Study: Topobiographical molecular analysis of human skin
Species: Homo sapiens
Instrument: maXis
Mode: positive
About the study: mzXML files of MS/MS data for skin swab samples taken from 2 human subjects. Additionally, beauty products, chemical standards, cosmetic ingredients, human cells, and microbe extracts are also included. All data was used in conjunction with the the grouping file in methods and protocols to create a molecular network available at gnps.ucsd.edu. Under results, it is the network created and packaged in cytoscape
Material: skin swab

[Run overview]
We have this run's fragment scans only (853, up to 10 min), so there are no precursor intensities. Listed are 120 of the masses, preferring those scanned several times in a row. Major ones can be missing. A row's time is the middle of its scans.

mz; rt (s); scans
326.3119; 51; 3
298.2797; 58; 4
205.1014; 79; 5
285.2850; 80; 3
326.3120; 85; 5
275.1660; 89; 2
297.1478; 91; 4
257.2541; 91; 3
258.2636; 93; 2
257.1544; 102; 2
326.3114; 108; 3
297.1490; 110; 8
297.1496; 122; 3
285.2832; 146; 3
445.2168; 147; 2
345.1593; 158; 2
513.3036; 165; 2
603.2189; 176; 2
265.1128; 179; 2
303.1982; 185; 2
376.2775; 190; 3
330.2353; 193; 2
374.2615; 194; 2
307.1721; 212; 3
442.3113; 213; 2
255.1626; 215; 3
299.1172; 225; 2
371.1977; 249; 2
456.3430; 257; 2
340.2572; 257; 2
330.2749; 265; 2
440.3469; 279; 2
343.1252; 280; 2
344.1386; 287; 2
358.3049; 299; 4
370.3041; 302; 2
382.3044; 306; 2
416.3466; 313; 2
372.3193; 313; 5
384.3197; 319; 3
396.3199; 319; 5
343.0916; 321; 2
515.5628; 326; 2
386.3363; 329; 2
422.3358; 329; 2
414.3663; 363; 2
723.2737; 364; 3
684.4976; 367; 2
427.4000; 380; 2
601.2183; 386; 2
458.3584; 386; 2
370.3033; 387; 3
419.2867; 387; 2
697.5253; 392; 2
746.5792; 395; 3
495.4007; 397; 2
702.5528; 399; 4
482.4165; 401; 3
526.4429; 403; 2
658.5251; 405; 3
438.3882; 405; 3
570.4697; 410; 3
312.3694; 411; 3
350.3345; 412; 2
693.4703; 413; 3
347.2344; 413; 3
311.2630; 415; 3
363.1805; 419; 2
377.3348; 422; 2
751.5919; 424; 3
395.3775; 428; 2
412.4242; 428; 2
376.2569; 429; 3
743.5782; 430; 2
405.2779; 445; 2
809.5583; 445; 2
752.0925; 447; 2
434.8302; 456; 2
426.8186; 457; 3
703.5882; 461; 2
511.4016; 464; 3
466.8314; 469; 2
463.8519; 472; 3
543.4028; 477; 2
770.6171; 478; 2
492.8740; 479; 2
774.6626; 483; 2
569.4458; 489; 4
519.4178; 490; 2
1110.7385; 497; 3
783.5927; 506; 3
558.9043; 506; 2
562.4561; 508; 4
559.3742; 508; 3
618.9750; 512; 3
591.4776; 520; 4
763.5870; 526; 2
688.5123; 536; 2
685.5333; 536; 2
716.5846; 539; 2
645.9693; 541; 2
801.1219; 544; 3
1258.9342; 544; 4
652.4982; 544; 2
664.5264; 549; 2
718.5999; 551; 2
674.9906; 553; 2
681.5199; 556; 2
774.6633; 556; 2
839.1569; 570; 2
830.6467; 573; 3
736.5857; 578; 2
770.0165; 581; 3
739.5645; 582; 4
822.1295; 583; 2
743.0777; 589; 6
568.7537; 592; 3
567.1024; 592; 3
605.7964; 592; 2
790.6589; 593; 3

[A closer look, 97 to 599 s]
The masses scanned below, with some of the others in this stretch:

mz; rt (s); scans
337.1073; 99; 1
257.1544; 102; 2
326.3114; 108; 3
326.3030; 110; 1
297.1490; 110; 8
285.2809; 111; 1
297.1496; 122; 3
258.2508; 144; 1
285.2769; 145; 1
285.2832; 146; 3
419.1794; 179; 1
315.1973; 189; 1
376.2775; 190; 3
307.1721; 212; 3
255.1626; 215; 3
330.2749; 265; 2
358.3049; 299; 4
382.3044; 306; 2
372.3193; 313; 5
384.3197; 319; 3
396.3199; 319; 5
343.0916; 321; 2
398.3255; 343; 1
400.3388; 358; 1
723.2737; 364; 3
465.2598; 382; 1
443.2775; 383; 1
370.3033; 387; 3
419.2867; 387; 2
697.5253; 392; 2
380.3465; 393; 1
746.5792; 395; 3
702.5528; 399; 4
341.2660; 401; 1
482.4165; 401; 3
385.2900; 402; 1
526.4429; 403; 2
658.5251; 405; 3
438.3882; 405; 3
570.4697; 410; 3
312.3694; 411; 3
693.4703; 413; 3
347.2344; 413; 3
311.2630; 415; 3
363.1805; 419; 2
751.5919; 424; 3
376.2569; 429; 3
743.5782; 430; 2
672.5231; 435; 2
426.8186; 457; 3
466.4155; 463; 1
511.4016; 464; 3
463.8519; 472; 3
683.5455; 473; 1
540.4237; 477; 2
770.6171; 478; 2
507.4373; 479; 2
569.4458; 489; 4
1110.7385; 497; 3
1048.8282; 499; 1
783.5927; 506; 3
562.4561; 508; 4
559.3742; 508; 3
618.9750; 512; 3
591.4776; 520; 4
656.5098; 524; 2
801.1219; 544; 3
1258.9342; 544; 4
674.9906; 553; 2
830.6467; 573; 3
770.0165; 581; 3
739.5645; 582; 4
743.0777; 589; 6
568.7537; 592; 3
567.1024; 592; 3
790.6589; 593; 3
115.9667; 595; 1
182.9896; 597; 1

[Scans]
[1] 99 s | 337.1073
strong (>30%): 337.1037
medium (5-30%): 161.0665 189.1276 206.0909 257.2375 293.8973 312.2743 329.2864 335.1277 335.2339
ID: Ion formula probably C18H18NaO5+. Another ion of the same compound would help confirm this.

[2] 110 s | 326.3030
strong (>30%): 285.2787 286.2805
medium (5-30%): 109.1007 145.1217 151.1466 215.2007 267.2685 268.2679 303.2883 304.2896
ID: Composition C20H40NO2+; not identified further.
Annotated peaks:
- 285.2787 = C18H37O2+ (C2H3N lost)
- 267.2685 = C18H35O+ (C2H5NO lost)
- 215.2007 = C13H27O2+ (C7H13N lost)
- 151.1466 = C11H19+ (C9H21NO2 lost)
- 145.1217 = C8H17O2+ (C12H23N lost)
- 109.1007 = C8H13+

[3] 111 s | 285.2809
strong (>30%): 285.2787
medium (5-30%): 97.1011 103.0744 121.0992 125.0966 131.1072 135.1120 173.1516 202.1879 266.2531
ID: Tentatively Methyl heptadecanoate, CCCCCCCCCCCCCCCCC(=O)OC or a related isomer (C18H36O2, [M+H]+).

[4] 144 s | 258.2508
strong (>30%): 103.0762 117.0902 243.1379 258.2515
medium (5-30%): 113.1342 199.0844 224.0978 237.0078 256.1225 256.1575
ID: Ion formula probably C16H33O2+. The selected precursor is its M+1 isotope peak.

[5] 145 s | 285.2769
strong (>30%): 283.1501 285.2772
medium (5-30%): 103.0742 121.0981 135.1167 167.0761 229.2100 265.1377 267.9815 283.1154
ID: Ion formula probably C18H37O2+. A better scan would help confirm this. Much of the strong signal is not assigned to this ion.

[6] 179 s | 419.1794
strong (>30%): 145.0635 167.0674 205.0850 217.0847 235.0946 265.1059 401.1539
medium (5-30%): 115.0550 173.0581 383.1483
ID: Reads as metal adduct ion.

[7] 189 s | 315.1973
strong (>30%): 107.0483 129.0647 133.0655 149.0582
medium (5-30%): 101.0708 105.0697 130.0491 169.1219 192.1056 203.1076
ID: Ion formula probably C20H27O3+.
Annotated peaks:
- 203.1076 = C13H15O2+ (C7H12O lost)
- 169.1219 = C10H17O2+ (C10H10O lost)
- 149.0582 = C9H9O2+ (C11H18O lost)
- 133.0655 = C9H9O+ (C11H18O2 lost)
- 107.0483 = C7H7O+
- 105.0697 = C8H9+

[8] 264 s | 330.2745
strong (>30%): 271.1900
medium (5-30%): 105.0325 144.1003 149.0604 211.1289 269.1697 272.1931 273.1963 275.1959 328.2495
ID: Ion formula probably C17H36N3O3+. This spectrum alone may not be enough to confirm it.

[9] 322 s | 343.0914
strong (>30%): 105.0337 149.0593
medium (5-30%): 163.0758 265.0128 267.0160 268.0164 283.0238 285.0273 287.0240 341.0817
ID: Reads as calcium adduct ion (CaC14H23O5S+).

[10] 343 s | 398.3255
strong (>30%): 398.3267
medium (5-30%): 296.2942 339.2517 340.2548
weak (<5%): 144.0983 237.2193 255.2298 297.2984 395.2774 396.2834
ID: Composition C23H44NO4+; not identified further. Likely class: Fatty Acyls.
Annotated peaks:
- 398.3267 = C23H44NO4+ precursor
- 339.2517 = C20H35O4+ (C3H9N lost)
- 296.2942 = C19H38NO+ (C4H6O3 lost)
- 255.2298 = C16H31O2+ (C7H13NO2 lost)
- 237.2193 = C16H29O+ (C7H15NO3 lost)

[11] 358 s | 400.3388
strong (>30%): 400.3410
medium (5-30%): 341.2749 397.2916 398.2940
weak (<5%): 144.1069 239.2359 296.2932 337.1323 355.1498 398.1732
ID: Ion formula probably C23H46NO4+. A better scan would help confirm this.

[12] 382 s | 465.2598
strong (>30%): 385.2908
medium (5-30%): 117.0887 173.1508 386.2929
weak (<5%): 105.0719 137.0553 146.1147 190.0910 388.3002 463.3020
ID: Tentatively CCCCCCCCCCCCOCCOCCOCCOCCOP(=O)(O)O or a related isomer (C20H43O8P, [M+Na]+). Another ion of the same compound would help confirm this.
Annotated peaks:
- 385.2908 = C20H42NaO5+ (HPO3 lost)
- 173.1508 = C10H21O2+
- 117.0887 = C6H13O2+

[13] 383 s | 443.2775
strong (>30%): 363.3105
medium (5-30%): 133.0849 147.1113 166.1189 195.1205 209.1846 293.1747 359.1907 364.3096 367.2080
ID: Appears at about the same time as scan 12, and the two masses fit one molecule, C20H43O8P, as [M+Na]+ there and [M+H]+ here. Tentatively CCCCCCCCCCCCOCCOCCOCCOCCOP(=O)(O)O or a related isomer (C20H43O8P, [M+H]+). A better scan would help confirm this.
Annotated peaks:
- 363.3105 = C20H43O5+ (HPO3 lost)
- 293.1747 = C17H25O4+
- 195.1205 = C8H19O5+
- 133.0849 = C6H13O3+

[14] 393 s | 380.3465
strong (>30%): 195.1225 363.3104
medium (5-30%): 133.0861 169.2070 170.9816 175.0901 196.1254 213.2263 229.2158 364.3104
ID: Ion formula probably C22H47NNaO2+. Another ion of the same compound would help confirm this.

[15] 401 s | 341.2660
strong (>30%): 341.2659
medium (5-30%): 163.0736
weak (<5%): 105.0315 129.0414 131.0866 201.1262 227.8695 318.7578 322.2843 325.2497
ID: Ion formula probably C20H37O4+. Another ion of the same compound would help confirm this.

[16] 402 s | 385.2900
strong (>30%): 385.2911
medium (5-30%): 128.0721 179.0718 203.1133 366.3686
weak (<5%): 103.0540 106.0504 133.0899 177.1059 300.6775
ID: Ion formula probably C20H42NaO5+. Another ion of the same compound would help confirm this.

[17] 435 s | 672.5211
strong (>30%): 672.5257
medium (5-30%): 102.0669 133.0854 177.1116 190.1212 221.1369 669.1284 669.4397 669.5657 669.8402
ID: Ion formula probably C34H74NO11+. A better scan would help confirm this.
Annotated peaks:
- 672.5257 = C34H74NO11+ precursor
- 221.1369 = C10H21O5+
- 190.1212 = C12H16NO+
- 177.1116 = C8H17O4+
- 133.0854 = C6H13O3+

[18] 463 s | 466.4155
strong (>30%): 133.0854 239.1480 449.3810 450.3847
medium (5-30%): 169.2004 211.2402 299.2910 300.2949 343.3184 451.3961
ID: Likely formula C25H52O6 ([M+NH4]+, ion C25H56NO6+).
Annotated peaks:
- 449.3810 = C25H53O6+ (NH3 lost)
- 239.1480 = C10H23O6+
- 211.2402 = C15H31+
Structure candidates for C25H52O6 [M+NH4]+, most likely first:
- CCCCCCCCCCCCCCCOCCOCCOCCOCCOCCO (0.45)
- CC(C)CCCC(C)CCCC(C)CCOCCOCCOCCOCCOCCO (0.07)
- other (0.48)

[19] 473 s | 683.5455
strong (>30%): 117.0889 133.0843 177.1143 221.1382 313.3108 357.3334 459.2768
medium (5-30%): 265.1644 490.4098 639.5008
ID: Ion formula probably C40H75O8+.
Annotated peaks:
- 357.3334 = C22H45O3+
- 313.3108 = C20H41O2+
- 265.1644 = C12H25O6+
- 117.0889 = C6H13O2+

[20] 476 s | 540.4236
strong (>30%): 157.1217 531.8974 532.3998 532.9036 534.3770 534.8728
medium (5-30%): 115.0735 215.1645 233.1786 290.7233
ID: Ion formula probably C29H59NNaO6+. Another ion of the same compound would help confirm this. Much of the strong signal is not assigned to this ion.

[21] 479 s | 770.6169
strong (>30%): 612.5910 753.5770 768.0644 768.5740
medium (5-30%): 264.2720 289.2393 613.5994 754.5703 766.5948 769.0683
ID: Ion formula probably C44H84NO9+.
Annotated peaks:
- 754.5703 = C43H80NO9+ (CH4 lost)
- 753.5770 = C44H81O9+ (NH3 lost)
- 612.5910 = C38H78NO4+ (C6H6O5 lost)

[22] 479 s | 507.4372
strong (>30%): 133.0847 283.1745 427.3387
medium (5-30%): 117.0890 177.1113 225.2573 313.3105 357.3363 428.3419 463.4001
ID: Ion formula probably C27H59N2O6+. Another ion of the same compound would help confirm this.

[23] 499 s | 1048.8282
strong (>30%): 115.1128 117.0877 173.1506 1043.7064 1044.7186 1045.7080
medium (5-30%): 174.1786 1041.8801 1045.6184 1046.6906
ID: Ion formula probably C67H111NNaO6+. Another ion of the same compound would help confirm this.

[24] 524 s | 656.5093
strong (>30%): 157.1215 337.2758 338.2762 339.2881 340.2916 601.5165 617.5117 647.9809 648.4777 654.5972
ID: Ion formula probably C37H70NO8+. This spectrum alone may not be enough to confirm it.

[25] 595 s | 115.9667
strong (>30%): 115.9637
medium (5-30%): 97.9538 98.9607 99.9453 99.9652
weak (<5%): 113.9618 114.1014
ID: Reads as inorganic or metal-containing ion.

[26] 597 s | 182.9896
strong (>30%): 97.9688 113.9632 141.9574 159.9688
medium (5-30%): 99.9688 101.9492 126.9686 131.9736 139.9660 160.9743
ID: Reads as inorganic or metal-containing ion.

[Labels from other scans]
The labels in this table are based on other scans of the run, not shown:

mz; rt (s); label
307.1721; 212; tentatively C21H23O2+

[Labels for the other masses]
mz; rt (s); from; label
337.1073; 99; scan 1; tentatively C18H18NaO5+
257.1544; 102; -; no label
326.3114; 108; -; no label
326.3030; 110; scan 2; C20H40NO2+
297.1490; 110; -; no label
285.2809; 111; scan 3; tentatively Methyl heptadecanoate or an isomer, C18H36O2 [M+H]+, often an added standard
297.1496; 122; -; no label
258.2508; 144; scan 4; perhaps an isotope peak of C16H33O2+
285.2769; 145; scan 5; tentatively C18H37O2+ (the spectrum may be mixed)
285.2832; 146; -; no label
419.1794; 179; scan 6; probably a metal adduct ion
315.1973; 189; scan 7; tentatively C20H27O3+
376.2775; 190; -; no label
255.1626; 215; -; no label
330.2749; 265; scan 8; tentatively C17H36N3O3+
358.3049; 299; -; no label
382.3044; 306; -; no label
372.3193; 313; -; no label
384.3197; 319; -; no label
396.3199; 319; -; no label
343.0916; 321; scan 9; probably a calcium adduct ion
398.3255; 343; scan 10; C23H44NO4+
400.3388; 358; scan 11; tentatively C23H46NO4+
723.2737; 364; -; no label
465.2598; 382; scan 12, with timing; probably [M+Na]+ of the molecule that gives 443.2775 (tentatively CCCCCCCCCCCCOCCOCCOCCOCCOP(=O)(O)O or an isomer), usually a lab contaminant
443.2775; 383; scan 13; tentatively CCCCCCCCCCCCOCCOCCOCCOCCOP(=O)(O)O or an isomer, C20H43O8P [M+H]+, usually a lab contaminant
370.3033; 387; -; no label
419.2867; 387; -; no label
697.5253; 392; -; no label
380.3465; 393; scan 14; tentatively C22H47NNaO2+
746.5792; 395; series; likely a PEG-type polymer or detergent, one of a series 44.026 Da apart in neutral mass
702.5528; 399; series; likely a PEG-type polymer or detergent, one of a series 44.026 Da apart in neutral mass
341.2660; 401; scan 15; tentatively C20H37O4+
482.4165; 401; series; likely a PEG-type polymer or detergent, one of a series 44.026 Da apart in neutral mass
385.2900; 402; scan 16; tentatively C20H42NaO5+
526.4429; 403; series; likely a PEG-type polymer or detergent, one of a series 44.026 Da apart in neutral mass
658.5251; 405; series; likely a PEG-type polymer or detergent, one of a series 44.026 Da apart in neutral mass
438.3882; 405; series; likely a PEG-type polymer or detergent, one of a series 44.026 Da apart in neutral mass
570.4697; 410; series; likely a PEG-type polymer or detergent, one of a series 44.026 Da apart in neutral mass
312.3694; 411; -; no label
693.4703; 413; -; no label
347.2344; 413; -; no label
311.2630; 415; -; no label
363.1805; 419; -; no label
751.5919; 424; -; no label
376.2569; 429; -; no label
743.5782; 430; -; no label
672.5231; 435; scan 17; tentatively C34H74NO11+
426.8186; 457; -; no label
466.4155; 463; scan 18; probably C25H52O6 [M+NH4]+
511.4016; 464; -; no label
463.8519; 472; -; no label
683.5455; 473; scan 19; tentatively C40H75O8+, in a PEG-type series, so probably a contaminant
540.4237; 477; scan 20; tentatively C29H59NNaO6+ (the spectrum may be mixed)
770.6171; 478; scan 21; tentatively C44H84NO9+
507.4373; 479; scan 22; tentatively C27H59N2O6+
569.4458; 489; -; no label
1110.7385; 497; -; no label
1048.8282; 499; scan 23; tentatively C67H111NNaO6+
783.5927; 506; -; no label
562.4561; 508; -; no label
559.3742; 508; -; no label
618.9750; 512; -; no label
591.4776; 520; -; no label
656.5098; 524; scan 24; tentatively C37H70NO8+
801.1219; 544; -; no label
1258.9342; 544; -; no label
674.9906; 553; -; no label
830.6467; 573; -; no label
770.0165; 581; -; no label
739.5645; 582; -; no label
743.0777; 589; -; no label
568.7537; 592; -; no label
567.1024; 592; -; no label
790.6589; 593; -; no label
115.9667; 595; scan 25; probably an inorganic or metal-containing ion
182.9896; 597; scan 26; probably an inorganic or metal-containing ion

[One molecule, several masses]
- At 383 s, 2 masses probably come from one molecule, tentatively CCCCCCCCCCCCOCCOCCOCCOCCOP(=O)(O)O or an isomer (C20H43O8P), usually a lab contaminant: 443.2775 [M+H]+ and 465.2598 [M+Na]+.